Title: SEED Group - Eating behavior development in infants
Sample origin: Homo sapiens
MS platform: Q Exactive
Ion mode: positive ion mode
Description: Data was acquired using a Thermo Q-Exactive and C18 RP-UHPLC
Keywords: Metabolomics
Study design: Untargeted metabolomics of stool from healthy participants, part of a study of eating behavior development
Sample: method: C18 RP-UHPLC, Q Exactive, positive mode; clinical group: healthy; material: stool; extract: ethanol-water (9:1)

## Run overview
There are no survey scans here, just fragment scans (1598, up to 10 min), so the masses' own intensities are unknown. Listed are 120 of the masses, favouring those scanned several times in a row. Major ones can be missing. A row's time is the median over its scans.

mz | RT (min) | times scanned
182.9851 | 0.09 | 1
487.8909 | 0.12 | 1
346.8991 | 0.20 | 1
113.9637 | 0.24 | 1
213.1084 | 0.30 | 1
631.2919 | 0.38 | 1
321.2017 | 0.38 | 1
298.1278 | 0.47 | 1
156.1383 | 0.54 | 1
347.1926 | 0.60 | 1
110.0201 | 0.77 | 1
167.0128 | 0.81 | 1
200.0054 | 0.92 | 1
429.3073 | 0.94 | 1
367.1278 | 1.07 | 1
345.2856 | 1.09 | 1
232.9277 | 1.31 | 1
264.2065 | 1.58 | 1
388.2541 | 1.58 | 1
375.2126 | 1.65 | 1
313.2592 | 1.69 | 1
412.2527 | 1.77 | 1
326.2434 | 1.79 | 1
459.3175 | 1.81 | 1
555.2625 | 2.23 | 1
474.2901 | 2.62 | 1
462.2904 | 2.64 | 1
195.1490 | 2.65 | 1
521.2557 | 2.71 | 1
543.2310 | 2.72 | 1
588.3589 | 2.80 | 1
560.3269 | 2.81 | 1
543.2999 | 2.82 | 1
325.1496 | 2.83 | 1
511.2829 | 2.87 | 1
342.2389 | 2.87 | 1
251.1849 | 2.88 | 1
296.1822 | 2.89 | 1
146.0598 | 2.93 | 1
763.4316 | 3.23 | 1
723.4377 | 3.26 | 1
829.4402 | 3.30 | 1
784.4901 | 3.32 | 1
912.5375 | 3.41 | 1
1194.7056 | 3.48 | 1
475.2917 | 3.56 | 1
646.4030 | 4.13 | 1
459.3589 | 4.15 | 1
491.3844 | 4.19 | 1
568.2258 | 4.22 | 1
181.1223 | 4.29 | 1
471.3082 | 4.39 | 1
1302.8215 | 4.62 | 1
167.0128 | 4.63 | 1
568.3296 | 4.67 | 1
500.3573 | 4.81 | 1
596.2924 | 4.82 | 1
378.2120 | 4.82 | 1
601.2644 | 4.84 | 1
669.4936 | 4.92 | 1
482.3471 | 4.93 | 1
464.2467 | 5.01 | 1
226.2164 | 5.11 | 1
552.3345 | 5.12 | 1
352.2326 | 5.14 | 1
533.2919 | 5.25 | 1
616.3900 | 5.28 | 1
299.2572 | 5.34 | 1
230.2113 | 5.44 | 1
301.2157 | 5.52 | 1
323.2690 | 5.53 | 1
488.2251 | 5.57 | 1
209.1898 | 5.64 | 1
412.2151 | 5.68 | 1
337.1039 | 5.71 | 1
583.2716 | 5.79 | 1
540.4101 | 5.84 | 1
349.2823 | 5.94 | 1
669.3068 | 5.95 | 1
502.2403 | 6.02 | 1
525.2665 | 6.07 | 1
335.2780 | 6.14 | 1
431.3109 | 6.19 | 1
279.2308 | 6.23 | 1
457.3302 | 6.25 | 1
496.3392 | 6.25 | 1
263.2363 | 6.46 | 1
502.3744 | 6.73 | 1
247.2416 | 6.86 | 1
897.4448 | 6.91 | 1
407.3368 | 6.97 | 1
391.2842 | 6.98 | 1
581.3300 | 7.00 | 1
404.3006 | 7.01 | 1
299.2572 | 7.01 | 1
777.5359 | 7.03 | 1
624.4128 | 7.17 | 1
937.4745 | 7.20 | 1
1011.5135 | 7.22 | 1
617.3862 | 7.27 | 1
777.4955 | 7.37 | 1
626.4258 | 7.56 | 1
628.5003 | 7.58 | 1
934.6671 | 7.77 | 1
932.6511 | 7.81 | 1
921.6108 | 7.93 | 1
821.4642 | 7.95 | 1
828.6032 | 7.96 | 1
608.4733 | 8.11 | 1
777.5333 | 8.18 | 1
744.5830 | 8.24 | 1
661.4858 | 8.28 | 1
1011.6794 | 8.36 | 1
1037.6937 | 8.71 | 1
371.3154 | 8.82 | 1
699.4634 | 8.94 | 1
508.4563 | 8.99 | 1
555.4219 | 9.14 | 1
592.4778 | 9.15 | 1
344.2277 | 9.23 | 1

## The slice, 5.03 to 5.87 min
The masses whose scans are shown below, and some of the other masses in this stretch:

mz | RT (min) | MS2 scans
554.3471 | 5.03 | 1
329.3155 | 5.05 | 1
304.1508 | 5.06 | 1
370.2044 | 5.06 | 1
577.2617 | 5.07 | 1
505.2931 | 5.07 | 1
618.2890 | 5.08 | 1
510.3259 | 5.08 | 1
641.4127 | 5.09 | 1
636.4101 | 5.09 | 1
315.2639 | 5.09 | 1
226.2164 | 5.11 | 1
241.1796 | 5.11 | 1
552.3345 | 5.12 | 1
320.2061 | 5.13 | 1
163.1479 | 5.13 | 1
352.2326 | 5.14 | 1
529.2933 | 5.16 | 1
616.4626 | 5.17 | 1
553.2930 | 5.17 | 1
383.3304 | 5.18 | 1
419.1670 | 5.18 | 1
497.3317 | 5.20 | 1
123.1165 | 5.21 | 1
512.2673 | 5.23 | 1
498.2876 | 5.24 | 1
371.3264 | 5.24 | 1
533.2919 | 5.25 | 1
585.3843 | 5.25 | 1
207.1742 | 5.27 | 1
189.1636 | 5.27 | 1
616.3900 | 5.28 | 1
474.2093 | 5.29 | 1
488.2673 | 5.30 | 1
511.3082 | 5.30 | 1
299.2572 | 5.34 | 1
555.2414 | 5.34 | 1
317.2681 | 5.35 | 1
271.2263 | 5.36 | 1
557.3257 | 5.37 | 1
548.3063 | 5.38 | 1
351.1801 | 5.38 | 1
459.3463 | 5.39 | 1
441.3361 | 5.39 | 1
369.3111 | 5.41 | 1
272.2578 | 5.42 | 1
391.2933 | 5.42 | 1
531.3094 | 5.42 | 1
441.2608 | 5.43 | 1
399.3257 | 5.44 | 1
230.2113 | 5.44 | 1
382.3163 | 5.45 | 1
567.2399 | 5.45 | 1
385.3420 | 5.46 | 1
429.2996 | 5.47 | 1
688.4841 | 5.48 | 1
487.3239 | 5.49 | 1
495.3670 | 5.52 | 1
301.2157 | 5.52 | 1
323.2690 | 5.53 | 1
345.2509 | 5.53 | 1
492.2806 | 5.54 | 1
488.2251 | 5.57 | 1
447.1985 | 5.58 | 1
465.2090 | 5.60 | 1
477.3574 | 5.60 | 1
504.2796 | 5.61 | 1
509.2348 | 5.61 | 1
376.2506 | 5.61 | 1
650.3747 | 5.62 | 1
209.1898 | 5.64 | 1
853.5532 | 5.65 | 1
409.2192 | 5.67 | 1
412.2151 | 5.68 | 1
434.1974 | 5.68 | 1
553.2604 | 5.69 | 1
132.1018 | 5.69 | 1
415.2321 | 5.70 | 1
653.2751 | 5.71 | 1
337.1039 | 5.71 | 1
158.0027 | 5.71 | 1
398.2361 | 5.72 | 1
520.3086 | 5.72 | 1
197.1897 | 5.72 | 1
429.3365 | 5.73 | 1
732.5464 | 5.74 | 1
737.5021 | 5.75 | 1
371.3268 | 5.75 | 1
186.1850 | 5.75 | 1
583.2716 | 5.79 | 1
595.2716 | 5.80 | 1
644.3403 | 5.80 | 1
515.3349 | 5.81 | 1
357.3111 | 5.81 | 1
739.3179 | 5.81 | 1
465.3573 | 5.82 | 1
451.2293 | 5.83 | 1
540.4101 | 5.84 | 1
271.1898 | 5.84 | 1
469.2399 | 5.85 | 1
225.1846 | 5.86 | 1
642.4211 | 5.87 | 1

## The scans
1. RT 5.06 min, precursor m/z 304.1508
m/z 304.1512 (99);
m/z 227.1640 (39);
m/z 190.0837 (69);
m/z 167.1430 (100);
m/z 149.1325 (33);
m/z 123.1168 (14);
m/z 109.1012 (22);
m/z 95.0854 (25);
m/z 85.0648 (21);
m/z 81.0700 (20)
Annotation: Ion C15H23NNaO4+, likely [M+Na]+ of C15H23NO4; structure open. Class: Carboxylic acids and derivatives. This ion alone may not settle the call.
Assigned peaks: 81.0700 C6H9+ | 85.0648 C5H9O+ | 95.0854 C7H11+ | 109.1012 C8H13+ | 123.1168 C9H15+ | 149.1325 C11H17+ | 167.1430 C11H19O+ | 190.0837 C9H13NNaO2+ | 227.1640 C13H23O3+ | 304.1512 C15H23NNaO4+ precursor

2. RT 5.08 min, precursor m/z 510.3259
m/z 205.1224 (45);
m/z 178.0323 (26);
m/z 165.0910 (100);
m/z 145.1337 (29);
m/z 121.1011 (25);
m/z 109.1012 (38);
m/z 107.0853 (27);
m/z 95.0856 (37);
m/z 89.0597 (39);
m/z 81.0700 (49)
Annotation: Low-mass fragments fit 145.1337 C7H17N2O+, 121.1011 C9H13+, 109.1012 C8H13+, 107.0853 C8H11+, 95.0856 C7H11+, 89.0597 C4H9O2+, 81.0700 C6H9+. Commonly read as 89.0597 (polyethylene glycol unit), though other structures fit.

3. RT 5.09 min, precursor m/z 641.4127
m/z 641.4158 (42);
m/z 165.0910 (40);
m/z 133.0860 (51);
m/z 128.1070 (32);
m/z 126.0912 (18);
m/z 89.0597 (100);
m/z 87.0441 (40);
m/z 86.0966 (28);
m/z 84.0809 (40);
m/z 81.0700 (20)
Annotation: Low-mass fragments fit 128.1070 C7H14NO+, 89.0597 C4H9O2+, 87.0441 C4H7O2+, 86.0966 C5H12N+, 84.0809 C5H10N+, 81.0700 C6H9+. Commonly read as 89.0597 (polyethylene glycol unit), 86.0966 (leucine or isoleucine immonium), 84.0809 (lysine or pipecolate immonium), though other structures fit.

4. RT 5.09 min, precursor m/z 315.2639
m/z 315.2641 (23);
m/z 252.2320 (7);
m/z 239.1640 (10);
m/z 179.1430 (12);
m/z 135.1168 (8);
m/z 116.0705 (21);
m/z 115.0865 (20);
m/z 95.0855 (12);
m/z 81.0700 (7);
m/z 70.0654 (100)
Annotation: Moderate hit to Ornithine-C12:0, CCCCCCCCCCCC(=O)NC(CCCN)C(=O)O; C17H34N2O3 as [M+H]+. The formula is firmer than the structure. Branching and double-bond position are not determined by this spectrum.
Assigned peaks: 70.0654 C4H8N+ | 81.0700 C6H9+ | 95.0855 C7H11+ | 115.0865 C5H11N2O+ | 116.0705 C5H10NO2+ | 315.2641 C17H35N2O3+ precursor

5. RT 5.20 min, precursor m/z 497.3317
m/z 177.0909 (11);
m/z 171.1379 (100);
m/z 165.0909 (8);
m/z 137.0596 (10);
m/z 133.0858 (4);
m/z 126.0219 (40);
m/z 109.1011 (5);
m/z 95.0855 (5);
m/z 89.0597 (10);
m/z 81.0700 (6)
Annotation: Composition C24H49O10+; not identified further.
Assigned peaks: 81.0700 C6H9+ | 89.0597 C4H9O2+ | 95.0855 C7H11+ | 109.1011 C8H13+ | 137.0596 C8H9O2+ | 165.0909 C10H13O2+ | 171.1379 C10H19O2+ | 177.0909 C11H13O2+

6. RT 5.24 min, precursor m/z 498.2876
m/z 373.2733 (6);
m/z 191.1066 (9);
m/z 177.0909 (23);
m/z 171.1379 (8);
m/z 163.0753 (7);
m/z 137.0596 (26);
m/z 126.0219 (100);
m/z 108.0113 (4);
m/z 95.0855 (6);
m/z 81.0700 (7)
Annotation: Ion C26H44NO6S+, likely [M+H]+ of C26H43NO6S; structure open.
Assigned peaks: 81.0700 C6H9+ | 95.0855 C7H11+ | 108.0113 C2H6NO2S+ | 126.0219 C2H8NO3S+ | 137.0596 C8H9O2+ | 163.0753 C10H11O2+ | 171.1379 C10H19O2+ | 177.0909 C11H13O2+ | 191.1066 C12H15O2+ | 373.2733 C24H37O3+

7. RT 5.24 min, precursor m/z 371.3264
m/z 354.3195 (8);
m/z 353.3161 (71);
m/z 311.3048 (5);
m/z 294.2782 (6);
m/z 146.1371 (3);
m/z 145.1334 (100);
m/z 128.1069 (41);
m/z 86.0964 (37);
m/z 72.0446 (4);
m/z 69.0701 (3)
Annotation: Composition C21H43N2O3+; not identified further.
Assigned peaks: 86.0964 C5H12N+ | 128.1069 C7H14NO+ | 145.1334 C7H17N2O+ | 294.2782 C19H36NO+ | 311.3048 C19H39N2O+ | 353.3161 C21H41N2O2+

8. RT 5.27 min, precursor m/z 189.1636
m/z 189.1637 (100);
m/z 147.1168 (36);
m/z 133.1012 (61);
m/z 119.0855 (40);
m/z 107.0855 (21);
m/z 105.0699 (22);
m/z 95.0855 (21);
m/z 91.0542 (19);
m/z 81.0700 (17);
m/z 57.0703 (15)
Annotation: Composition C14H21+; not identified further.
Assigned peaks: 57.0703 C4H9+ | 81.0700 C6H9+ | 91.0542 C7H7+ | 95.0855 C7H11+ | 105.0699 C8H9+ | 107.0855 C8H11+ | 119.0855 C9H11+ | 147.1168 C11H15+ | 189.1637 C14H21+ precursor

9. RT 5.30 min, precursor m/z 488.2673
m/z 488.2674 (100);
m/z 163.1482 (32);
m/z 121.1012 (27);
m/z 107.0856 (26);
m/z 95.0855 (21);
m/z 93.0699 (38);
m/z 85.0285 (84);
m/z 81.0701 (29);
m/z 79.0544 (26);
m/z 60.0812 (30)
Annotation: Formula candidates: C24H42NO7S+, score 0.43. Low-mass fragments fit 163.1482 C12H19+, 121.1012 C9H13+, 107.0856 C8H11+, 95.0855 C7H11+, 93.0699 C7H9+, 85.0285 C4H5O2+, 81.0701 C6H9+, 79.0544 C6H7+, 60.0812 C3H10N+. Commonly read as 85.0285 (the acylcarnitine marker), though other structures fit.

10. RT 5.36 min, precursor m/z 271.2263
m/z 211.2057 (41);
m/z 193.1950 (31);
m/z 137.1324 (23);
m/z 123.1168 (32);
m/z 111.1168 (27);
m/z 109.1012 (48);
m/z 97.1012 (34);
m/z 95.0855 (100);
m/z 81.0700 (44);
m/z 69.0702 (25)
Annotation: Composition C16H31O3+; not identified further. Class: Fatty Acyls.
Assigned peaks: 69.0702 C5H9+ | 81.0700 C6H9+ | 95.0855 C7H11+ | 97.1012 C7H13+ | 109.1012 C8H13+ | 111.1168 C8H15+ | 123.1168 C9H15+ | 137.1324 C10H17+ | 193.1950 C14H25+ | 211.2057 C14H27O+

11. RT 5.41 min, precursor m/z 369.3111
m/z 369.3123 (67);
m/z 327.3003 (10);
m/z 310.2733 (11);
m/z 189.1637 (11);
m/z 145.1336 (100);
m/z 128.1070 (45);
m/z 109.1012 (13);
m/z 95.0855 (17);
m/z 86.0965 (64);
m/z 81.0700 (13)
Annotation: Ion C21H41N2O3+, likely [M+H]+ of C21H40N2O3; structure open.
Assigned peaks: 81.0700 C6H9+ | 86.0965 C5H12N+ | 95.0855 C7H11+ | 109.1012 C8H13+ | 128.1070 C7H14NO+ | 145.1336 C7H17N2O+ | 189.1637 C14H21+ | 310.2733 C19H36NO2+ | 327.3003 C19H39N2O2+ | 369.3123 C21H41N2O3+ precursor

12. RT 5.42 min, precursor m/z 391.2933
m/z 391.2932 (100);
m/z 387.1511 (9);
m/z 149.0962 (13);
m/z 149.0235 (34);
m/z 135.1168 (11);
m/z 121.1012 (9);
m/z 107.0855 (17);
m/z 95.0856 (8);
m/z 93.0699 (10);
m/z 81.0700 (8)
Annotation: Elutes with scan 11, and together they fit one molecule, C21H40N2O3, as [M+H]+ there and [M+Na]+ here. So this ion is probably C21H40N2NaO3+.
Assigned peaks: 81.0700 C6H9+ | 93.0699 C7H9+ | 95.0856 C7H11+ | 107.0855 C8H11+ | 121.1012 C9H13+ | 135.1168 C10H15+ | 149.0962 C10H13O+ | 391.2932 C21H40N2NaO3+ precursor

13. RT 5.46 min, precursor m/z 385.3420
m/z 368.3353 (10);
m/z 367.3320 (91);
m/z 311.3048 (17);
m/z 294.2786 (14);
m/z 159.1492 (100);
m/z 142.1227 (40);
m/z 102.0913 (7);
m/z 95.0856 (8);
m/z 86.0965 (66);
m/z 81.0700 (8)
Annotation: Ion C22H45N2O3+, likely [M+H]+ of C22H44N2O3; structure open. Class: Fatty Acyls.
Assigned peaks: 81.0700 C6H9+ | 86.0965 C5H12N+ | 95.0856 C7H11+ | 102.0913 C5H12NO+ | 142.1227 C8H16NO+ | 159.1492 C8H19N2O+ | 294.2786 C19H36NO+ | 311.3048 C19H39N2O+ | 367.3320 C22H43N2O2+

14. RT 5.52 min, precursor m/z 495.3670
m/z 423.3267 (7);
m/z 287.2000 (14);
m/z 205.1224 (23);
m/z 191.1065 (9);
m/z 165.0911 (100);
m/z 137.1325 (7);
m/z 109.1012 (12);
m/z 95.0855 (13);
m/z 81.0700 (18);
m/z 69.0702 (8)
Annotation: Ion C29H51O6+, likely [M+H]+ of C29H50O6; structure open. Class: Prenol lipids.
Assigned peaks: 69.0702 C5H9+ | 81.0700 C6H9+ | 95.0855 C7H11+ | 109.1012 C8H13+ | 137.1325 C10H17+ | 165.0911 C10H13O2+ | 191.1065 C12H15O2+ | 205.1224 C13H17O2+ | 423.3267 C29H43O2+

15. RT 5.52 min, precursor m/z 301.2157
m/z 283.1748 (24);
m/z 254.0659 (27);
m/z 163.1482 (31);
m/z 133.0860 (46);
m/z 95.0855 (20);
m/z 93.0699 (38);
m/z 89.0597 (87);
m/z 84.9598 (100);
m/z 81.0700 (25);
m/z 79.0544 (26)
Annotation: Low-mass fragments fit 163.1482 C12H19+, 95.0855 C7H11+, 93.0699 C7H9+, 89.0597 C4H9O2+, 81.0700 C6H9+, 79.0544 C6H7+. Commonly read as 89.0597 (polyethylene glycol unit), though other structures fit.

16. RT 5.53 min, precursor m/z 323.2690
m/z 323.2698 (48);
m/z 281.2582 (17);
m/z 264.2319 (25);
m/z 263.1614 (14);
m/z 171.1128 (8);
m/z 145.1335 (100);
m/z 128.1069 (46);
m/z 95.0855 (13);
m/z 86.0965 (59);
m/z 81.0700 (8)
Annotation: Tentative composition C19H35N2O2+.
Assigned peaks: 81.0700 C6H9+ | 86.0965 C5H12N+ | 95.0855 C7H11+ | 128.1069 C7H14NO+ | 145.1335 C7H17N2O+ | 171.1128 C8H15N2O2+ | 264.2319 C17H30NO+ | 281.2582 C17H33N2O+ | 323.2698 C19H35N2O2+ precursor

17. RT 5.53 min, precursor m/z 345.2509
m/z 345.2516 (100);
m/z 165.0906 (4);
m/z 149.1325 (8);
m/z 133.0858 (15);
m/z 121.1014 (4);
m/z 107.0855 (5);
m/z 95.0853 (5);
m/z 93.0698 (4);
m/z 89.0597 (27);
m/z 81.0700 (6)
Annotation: Ion C19H34N2NaO2+, likely [M+Na]+ of C19H34N2O2; structure open. This ion alone may not settle the call.
Assigned peaks: 81.0700 C6H9+ | 93.0698 C7H9+ | 95.0853 C7H11+ | 107.0855 C8H11+ | 121.1014 C9H13+ | 149.1325 C11H17+ | 165.0906 C10H13O2+ | 345.2516 C19H34N2NaO2+ precursor

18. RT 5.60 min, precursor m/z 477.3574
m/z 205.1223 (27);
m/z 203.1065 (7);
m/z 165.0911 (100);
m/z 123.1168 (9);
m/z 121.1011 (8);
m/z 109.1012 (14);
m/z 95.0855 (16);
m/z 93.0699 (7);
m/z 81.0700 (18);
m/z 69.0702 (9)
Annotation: Elutes with scan 14, and together they fit one molecule, C29H50O6, as [M+H]+ there and [M+H-H2O]+ here. That would make the ion C29H49O5+.
Assigned peaks: 69.0702 C5H9+ | 81.0700 C6H9+ | 93.0699 C7H9+ | 95.0855 C7H11+ | 109.1012 C8H13+ | 121.1011 C9H13+ | 123.1168 C9H15+ | 165.0911 C10H13O2+ | 203.1065 C13H15O2+ | 205.1223 C13H17O2+

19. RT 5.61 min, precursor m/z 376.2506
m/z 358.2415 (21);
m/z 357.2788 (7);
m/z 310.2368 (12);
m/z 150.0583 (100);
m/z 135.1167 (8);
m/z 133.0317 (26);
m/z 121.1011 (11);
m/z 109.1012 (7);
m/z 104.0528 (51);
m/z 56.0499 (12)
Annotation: Ion C19H38NO4S+, likely [M+H]+ of C19H37NO4S; structure open. Class: Carboxylic acids and derivatives.
Possible structures for C19H37NO4S [M+H]+ (probability): 3-hydroxytetradecanoyl methionine, CCCCCCCCCCCC(O)CC(=O)NC(CCSC)C(=O)O (in silico), p=0.21 | other, p=0.79
Assigned peaks: 56.0499 C3H6N+ | 104.0528 C4H10NS+ | 109.1012 C8H13+ | 121.1011 C9H13+ | 133.0317 C5H9O2S+ | 135.1167 C10H15+ | 150.0583 C5H12NO2S+ | 310.2368 C18H32NO3+ | 358.2415 C19H36NO3S+

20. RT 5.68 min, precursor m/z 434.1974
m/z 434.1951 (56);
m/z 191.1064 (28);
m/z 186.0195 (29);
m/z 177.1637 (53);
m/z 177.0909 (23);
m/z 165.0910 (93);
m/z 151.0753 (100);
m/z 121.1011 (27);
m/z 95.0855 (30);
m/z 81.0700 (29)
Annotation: Ion C21H33NNaO5S+, likely [M+Na]+ of C21H33NO5S; structure open. Class: Carboxylic acids and derivatives. This ion alone may not settle the call.
Assigned peaks: 81.0700 C6H9+ | 95.0855 C7H11+ | 121.1011 C9H13+ | 151.0753 C9H11O2+ | 165.0910 C10H13O2+ | 177.0909 C11H13O2+ | 177.1637 C13H21+ | 186.0195 C5H9NNaO3S+ | 191.1064 C12H15O2+ | 434.1951 C21H33NNaO5S+ precursor

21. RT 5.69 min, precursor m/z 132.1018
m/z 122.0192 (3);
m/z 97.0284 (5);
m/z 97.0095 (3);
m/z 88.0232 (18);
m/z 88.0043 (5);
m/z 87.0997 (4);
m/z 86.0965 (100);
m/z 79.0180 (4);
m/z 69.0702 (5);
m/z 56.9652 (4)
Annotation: [M+H]+ of C6H13NO2; a weak lead is Leucine, CC(C)CC(N)C(=O)O or something close to it. Class: Carboxylic acids and derivatives.
Assigned peaks: 69.0702 C5H9+ | 86.0965 C5H12N+

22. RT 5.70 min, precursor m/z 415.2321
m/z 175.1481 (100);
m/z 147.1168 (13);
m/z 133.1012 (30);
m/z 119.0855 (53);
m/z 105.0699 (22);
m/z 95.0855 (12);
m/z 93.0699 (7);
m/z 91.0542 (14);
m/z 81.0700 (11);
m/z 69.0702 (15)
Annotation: Ion C21H35O8+, likely [M+H]+ of C21H34O8; structure open.
Possible structures for C21H34O8 [M+H]+ (probability): CC(=O)OC(C)C=CC1=C(C)CC(OC2OC(CO)C(O)C(O)C2O)CC1(C)C (in silico), p=0.11 | other, p=0.89
Assigned peaks: 69.0702 C5H9+ | 81.0700 C6H9+ | 91.0542 C7H7+ | 93.0699 C7H9+ | 95.0855 C7H11+ | 105.0699 C8H9+ | 119.0855 C9H11+ | 147.1168 C11H15+ | 175.1481 C13H19+

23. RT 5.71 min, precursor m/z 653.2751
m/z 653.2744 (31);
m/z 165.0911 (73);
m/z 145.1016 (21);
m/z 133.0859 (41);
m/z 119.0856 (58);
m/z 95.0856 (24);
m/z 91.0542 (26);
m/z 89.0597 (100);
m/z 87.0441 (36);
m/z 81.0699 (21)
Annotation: Formula candidates: C29H50O12PS+, score 0.12. Low-mass fragments fit 145.1016 C11H13+, 119.0856 C9H11+, 95.0856 C7H11+, 91.0542 C7H7+, 89.0597 C4H9O2+, 87.0441 C4H7O2+, 81.0699 C6H9+. Commonly read as 91.0542 (benzyl or tropylium), 89.0597 (polyethylene glycol unit), though other structures fit.

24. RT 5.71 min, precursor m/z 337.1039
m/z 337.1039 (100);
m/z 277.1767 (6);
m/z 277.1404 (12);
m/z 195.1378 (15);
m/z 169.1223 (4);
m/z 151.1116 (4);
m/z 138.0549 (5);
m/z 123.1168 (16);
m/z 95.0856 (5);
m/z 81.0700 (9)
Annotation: Low-mass fragments fit 169.1223 C10H17O2+, 138.0549 C7H8NO2+, 123.1168 C9H15+, 95.0856 C7H11+, 81.0700 C6H9+.

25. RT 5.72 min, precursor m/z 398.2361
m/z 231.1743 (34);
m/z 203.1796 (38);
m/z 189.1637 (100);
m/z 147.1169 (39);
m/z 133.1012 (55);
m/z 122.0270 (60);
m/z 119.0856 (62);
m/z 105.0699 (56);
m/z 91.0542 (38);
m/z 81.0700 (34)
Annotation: Composition C21H36NO4S+; not identified further. A better scan would help confirm this.
Assigned peaks: 81.0700 C6H9+ | 91.0542 C7H7+ | 105.0699 C8H9+ | 119.0856 C9H11+ | 122.0270 C3H8NO2S+ | 147.1169 C11H15+ | 189.1637 C14H21+ | 203.1796 C15H23+ | 231.1743 C16H23O+

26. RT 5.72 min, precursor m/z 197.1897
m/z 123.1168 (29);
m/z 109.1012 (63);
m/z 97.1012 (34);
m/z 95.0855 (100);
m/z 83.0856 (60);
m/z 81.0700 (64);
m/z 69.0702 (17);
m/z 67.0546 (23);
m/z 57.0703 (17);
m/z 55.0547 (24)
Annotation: Composition C13H25O+; not identified further.
Assigned peaks: 55.0547 C4H7+ | 57.0703 C4H9+ | 67.0546 C5H7+ | 69.0702 C5H9+ | 81.0700 C6H9+ | 83.0856 C6H11+ | 95.0855 C7H11+ | 97.1012 C7H13+ | 109.1012 C8H13+ | 123.1168 C9H15+

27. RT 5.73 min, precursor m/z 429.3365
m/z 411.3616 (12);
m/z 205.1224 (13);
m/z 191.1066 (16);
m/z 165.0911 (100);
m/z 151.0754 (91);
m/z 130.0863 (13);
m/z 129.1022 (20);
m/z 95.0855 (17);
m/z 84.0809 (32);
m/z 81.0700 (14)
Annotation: Low-mass fragments fit 130.0863 C6H12NO2+, 129.1022 C6H13N2O+, 95.0855 C7H11+, 84.0809 C5H10N+, 81.0700 C6H9+. Commonly read as 84.0809 (lysine or pipecolate immonium), though other structures fit.

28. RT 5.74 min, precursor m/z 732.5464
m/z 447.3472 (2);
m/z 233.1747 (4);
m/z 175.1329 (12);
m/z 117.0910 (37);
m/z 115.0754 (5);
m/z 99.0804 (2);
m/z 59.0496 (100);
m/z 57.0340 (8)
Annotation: [M+NH4]+ of C36H74O13: PPG (12), CC(O)COC(C)COC(C)COC(C)COC(C)COC(C)COC(C)COC(C)COC(C)COC(C)COC(C)COC(C)CO. Class: Organooxygen compounds.
Possible structures for C36H74O13 [M+NH4]+ (probability): PPG (12), CC(O)COC(C)COC(C)COC(C)COC(C)COC(C)COC(C)COC(C)COC(C)COC(C)COC(C)COC(C)CO, p=0.95 | other, p=0.05
Assigned peaks: 57.0340 C3H5O+ | 59.0496 C3H7O+ | 115.0754 C6H11O2+ | 117.0910 C6H13O2+ | 175.1329 C9H19O3+

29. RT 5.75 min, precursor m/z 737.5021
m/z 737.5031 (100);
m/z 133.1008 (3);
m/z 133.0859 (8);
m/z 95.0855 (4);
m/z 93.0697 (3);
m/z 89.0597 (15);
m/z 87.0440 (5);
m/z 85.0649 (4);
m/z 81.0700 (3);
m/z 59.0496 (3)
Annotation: Appears at about the same time as scan 28, and together they fit one molecule, C36H74O13, as [M+NH4]+ there and [M+Na]+ here. Likely PPG (12), CC(O)COC(C)COC(C)COC(C)COC(C)COC(C)COC(C)COC(C)COC(C)COC(C)COC(C)COC(C)CO (C36H74O13, [M+Na]+). Class: Organooxygen compounds. This ion alone may not settle the call.
Assigned peaks: 59.0496 C3H7O+ | 81.0700 C6H9+ | 85.0649 C5H9O+ | 87.0440 C4H7O2+ | 89.0597 C4H9O2+ (*COC(C)CO) | 93.0697 C7H9+ | 95.0855 C7H11+ | 737.5031 C36H74NaO13+ precursor

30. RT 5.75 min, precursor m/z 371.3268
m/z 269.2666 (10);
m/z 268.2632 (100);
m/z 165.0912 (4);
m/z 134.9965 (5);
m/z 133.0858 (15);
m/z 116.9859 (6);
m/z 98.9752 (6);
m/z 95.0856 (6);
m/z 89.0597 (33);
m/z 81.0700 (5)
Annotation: Composition C21H43N2O3+; not identified further.
Assigned peaks: 81.0700 C6H9+ | 95.0856 C7H11+ | 268.2632 C17H34NO+

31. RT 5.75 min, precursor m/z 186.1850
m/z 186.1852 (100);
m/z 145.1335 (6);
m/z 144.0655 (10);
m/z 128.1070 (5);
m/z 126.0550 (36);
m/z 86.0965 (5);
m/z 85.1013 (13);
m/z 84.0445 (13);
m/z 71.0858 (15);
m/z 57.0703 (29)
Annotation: Ion C11H24NO+, likely [M+H]+ of C11H23NO; structure open.

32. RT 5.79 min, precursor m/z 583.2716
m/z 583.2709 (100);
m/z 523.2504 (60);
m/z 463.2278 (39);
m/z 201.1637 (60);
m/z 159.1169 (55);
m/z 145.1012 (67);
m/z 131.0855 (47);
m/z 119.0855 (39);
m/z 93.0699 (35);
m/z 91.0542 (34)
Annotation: Ion C27H44NaO12+, likely [M+Na]+ of C27H44O12; structure open. This ion alone may not settle the call.
Assigned peaks: 91.0542 C7H7+ | 93.0699 C7H9+ | 119.0855 C9H11+ | 131.0855 C10H11+ | 145.1012 C11H13+ | 159.1169 C12H15+ | 201.1637 C15H21+ | 463.2278 C23H36NaO8+ | 523.2504 C25H40NaO10+ | 583.2709 C27H44NaO12+ precursor

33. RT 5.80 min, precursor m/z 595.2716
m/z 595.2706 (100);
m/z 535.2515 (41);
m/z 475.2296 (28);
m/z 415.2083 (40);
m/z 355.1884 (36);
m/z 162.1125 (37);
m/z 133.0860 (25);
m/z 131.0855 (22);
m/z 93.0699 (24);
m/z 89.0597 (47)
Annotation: Mass differences fit C2H4O2 to 535.2515, C6H12O6 to 415.2083. Low-mass fragments fit 162.1125 C7H16NO3+, 131.0855 C10H11+, 93.0699 C7H9+, 89.0597 C4H9O2+. Commonly read as 89.0597 (polyethylene glycol unit), though other structures fit.

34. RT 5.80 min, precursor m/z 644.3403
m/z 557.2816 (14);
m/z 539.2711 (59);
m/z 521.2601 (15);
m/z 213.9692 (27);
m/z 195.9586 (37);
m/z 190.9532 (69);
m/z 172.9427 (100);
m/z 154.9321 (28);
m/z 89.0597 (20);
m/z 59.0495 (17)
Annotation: Low-mass fragments fit 89.0597 C4H9O2+, 59.0495 C3H7O+. Commonly read as 89.0597 (polyethylene glycol unit), though other structures fit.

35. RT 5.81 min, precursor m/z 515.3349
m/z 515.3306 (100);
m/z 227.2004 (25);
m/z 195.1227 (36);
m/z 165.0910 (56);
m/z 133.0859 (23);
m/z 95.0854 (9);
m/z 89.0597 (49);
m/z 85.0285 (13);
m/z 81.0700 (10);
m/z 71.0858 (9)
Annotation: Low-mass fragments fit 95.0854 C7H11+, 89.0597 C4H9O2+, 85.0285 C4H5O2+, 81.0700 C6H9+, 71.0858 C5H11+. Commonly read as 89.0597 (polyethylene glycol unit), though other structures fit.

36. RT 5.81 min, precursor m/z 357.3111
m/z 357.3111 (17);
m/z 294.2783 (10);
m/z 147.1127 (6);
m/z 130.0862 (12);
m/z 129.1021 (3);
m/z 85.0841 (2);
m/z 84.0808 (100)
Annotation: Ion C20H41N2O3+, likely [M+H]+ of C20H40N2O3; structure open. Class: Carboxylic acids and derivatives.
Possible structures for C20H40N2O3 [M+H]+ (probability): N6-myristoyl lysine, CCCCCCCCCCCCCC(=O)NCCCCC(N)C(=O)O, p=0.13 | Lys-C14:0, CCCCCCCCCCCCCC(=O)NC(CCCCN)C(=O)O, p=0.13 | other, p=0.74
Assigned peaks: 84.0808 C5H10N+ | 130.0862 C6H12NO2+ | 147.1127 C6H15N2O2+ | 294.2783 C19H36NO+ | 357.3111 C20H41N2O3+ precursor

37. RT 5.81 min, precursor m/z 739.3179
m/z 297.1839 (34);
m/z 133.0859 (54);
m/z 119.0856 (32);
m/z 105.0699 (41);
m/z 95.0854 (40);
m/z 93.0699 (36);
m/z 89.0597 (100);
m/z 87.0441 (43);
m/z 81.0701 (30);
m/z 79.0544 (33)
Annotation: Formula candidates: C36H51O16+, score 0.75. Top candidate: [M+H]+ of C36H50O16. Assuming C36H51O16+: fragments: 297.1839 C20H25O2+, 119.0856 C9H11+, 105.0699 C8H9+, 95.0854 C7H11+, 93.0699 C7H9+, 89.0597 C4H9O2+, 87.0441 C4H7O2+, 81.0701 C6H9+, 79.0544 C6H7+.

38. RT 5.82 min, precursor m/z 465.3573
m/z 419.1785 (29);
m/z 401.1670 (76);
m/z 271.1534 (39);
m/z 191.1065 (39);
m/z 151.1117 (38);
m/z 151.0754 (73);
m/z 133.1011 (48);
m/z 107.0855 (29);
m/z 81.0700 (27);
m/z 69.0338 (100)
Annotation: Ion C28H49O5+, likely [M+H]+ of C28H48O5; structure open. A better scan would help confirm this.
Possible structures for C28H48O5 [M+H]+ (probability): Cc1c(O)cc2c(c1C)OC(C)(CCCC(C)CCCC(C)(O)CCC(O)C(C)(C)O)CC2 (in silico), p=0.11 | other, p=0.89
Assigned peaks: 69.0338 C4H5O+ | 81.0700 C6H9+ | 107.0855 C8H11+ | 151.0754 C9H11O2+ | 151.1117 C10H15O+ | 191.1065 C12H15O2+ | 271.1534 C14H23O5+

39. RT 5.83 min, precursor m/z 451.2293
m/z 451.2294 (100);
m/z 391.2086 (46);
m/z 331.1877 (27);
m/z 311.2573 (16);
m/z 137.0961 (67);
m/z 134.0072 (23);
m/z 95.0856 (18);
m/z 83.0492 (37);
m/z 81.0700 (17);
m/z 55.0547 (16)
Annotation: Mass differences fit C2H4O2 to 391.2086. Low-mass fragments fit 137.0961 C9H13O+, 95.0856 C7H11+, 83.0492 C5H7O+, 81.0700 C6H9+, 55.0547 C4H7+.

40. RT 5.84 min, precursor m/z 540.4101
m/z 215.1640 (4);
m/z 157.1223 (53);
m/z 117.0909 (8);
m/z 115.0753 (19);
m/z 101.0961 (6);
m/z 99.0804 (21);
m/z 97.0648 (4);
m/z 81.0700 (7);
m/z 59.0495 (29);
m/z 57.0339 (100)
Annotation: Ion C27H58NO9+, likely [M+NH4]+ of C27H54O9; structure open. Class: Organooxygen compounds.
Possible structures for C27H54O9 [M+NH4]+ (probability): C=CCOCC(C)OCC(C)OCC(C)OCC(C)OCC(C)OCC(C)OCC(C)OCC(C)O (in silico), p=0.19 | C=CCOC(C)COC(C)COC(C)COC(C)COC(C)COC(C)COC(C)COC(C)CO (in silico), p=0.03 | other, p=0.78
Assigned peaks: 57.0339 C3H5O+ | 59.0495 C3H7O+ | 81.0700 C6H9+ | 99.0804 C6H11O+ | 101.0961 C6H13O+ | 115.0753 C6H11O2+ | 117.0909 C6H13O2+ | 157.1223 C9H17O2+ | 215.1640 C12H23O3+

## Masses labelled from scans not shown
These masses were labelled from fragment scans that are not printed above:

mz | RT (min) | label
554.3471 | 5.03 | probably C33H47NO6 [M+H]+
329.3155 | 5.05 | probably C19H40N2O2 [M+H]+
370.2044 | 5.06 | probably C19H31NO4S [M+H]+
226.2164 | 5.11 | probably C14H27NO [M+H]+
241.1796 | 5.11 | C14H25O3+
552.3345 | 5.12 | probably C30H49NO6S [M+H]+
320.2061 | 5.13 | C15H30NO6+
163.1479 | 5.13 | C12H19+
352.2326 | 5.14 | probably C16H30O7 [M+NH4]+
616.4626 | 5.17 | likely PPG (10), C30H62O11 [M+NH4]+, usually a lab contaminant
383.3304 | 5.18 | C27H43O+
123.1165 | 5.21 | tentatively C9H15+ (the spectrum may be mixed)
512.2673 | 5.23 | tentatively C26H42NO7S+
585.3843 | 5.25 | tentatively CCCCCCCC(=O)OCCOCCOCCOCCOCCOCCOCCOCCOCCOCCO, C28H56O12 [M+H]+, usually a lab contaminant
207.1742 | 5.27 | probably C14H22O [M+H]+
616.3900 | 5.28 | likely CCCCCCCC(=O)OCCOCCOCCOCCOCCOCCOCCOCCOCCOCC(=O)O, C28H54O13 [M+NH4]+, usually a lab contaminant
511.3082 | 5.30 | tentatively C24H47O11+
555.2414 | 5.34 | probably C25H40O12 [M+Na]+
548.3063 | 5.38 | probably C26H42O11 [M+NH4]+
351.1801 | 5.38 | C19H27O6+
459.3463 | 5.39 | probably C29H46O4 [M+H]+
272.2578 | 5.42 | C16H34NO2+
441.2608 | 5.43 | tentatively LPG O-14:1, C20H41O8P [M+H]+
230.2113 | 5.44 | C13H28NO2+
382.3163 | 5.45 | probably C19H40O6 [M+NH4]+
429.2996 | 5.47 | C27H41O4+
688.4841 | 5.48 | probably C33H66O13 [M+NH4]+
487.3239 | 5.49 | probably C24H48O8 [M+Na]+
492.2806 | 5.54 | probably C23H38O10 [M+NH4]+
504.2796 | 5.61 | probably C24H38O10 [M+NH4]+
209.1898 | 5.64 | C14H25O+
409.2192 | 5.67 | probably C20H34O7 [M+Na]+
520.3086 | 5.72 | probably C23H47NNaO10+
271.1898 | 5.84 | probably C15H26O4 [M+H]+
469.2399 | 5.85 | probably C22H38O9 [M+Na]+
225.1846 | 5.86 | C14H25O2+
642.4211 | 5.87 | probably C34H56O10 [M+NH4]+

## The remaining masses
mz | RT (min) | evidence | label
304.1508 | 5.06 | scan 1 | probably C15H23NO4 [M+Na]+
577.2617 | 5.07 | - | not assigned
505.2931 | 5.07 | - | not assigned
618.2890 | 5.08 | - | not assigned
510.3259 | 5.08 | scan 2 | not assigned
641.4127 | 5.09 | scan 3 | not assigned
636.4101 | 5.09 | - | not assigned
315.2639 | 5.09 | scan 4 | tentatively Ornithine-C12:0 or an isomer, C17H34N2O3 [M+H]+
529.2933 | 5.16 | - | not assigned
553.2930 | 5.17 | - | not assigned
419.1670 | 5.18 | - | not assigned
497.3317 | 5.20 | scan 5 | C24H49O10+
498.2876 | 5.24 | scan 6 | probably C26H43NO6S [M+H]+
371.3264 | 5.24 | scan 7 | C21H43N2O3+
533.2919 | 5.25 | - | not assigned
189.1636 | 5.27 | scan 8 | C14H21+
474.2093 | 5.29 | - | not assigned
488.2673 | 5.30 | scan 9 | not assigned
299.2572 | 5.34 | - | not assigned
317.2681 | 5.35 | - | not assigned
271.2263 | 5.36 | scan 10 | C16H31O3+
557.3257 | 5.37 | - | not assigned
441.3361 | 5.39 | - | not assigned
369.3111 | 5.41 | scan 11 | probably C21H40N2O3 [M+H]+
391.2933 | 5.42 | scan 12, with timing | probably [M+Na]+ of the molecule that gives 369.3111 (C21H40N2O3)
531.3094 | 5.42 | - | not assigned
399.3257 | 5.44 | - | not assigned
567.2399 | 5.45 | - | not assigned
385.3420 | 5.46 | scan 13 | probably C22H44N2O3 [M+H]+
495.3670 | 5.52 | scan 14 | probably C29H50O6 [M+H]+
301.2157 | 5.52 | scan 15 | not assigned
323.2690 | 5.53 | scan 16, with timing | probably [M+H]+ of the molecule that gives 345.2509 (C19H34N2O2)
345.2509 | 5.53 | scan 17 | probably C19H34N2O2 [M+Na]+
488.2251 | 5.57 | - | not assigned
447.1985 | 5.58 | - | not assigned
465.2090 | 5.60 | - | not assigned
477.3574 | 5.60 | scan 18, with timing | probably [M+H-H2O]+ of the molecule that gives 495.3670 (C29H50O6)
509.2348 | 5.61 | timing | probably [M+Na]+ of the molecule that gives 504.2796 (C24H38O10)
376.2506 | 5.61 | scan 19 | probably C19H37NO4S [M+H]+
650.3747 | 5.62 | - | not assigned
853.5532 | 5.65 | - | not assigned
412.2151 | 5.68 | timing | probably [M+H]+ of the molecule that gives 434.1974 (C21H33NO5S)
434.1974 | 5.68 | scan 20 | probably C21H33NO5S [M+Na]+
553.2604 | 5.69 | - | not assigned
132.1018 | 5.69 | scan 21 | tentatively Leucine or an isomer, C6H13NO2 [M+H]+
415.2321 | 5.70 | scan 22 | probably C21H34O8 [M+H]+
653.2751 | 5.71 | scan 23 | not assigned
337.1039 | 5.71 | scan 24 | not assigned
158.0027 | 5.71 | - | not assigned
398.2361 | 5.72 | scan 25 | probably C21H36NO4S+
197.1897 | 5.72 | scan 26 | C13H25O+
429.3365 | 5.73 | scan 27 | not assigned
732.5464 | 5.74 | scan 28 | PPG (12), C36H74O13 [M+NH4]+, usually a lab contaminant
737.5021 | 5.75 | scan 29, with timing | probably [M+Na]+ of the molecule that gives 732.5464 (PPG (12)), usually a lab contaminant
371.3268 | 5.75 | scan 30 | C21H43N2O3+
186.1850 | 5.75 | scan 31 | probably C11H23NO [M+H]+
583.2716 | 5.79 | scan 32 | probably C27H44O12 [M+Na]+
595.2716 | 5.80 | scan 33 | not assigned
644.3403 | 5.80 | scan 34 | not assigned
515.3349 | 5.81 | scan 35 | not assigned
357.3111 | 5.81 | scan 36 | probably C20H40N2O3 [M+H]+
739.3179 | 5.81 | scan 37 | not assigned
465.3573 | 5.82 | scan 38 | probably C28H48O5 [M+H]+
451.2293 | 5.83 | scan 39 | not assigned
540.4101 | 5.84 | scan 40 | probably C27H54O9 [M+NH4]+

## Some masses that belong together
- At 5.41 min, 2 masses probably come from one molecule, C21H40N2O3: 369.3111 [M+H]+ and 391.2933 [M+Na]+.
- At 5.52 min, 2 masses probably come from one molecule, C29H50O6: 495.3670 [M+H]+ and 477.3574 [M+H-H2O]+.
- At 5.53 min, 2 masses probably come from one molecule, C19H34N2O2: 345.2509 [M+Na]+ and 323.2690 [M+H]+.
- At 5.61 min, 2 masses probably come from one molecule, C24H38O10: 504.2796 [M+NH4]+ and 509.2348 [M+Na]+.
- At 5.68 min, 2 masses probably come from one molecule, C21H33NO5S: 434.1974 [M+Na]+ and 412.2151 [M+H]+.
- At 5.74 min, 2 masses probably come from one molecule, PPG (12) (C36H74O13), usually a lab contaminant: 732.5464 [M+NH4]+ and 737.5021 [M+Na]+.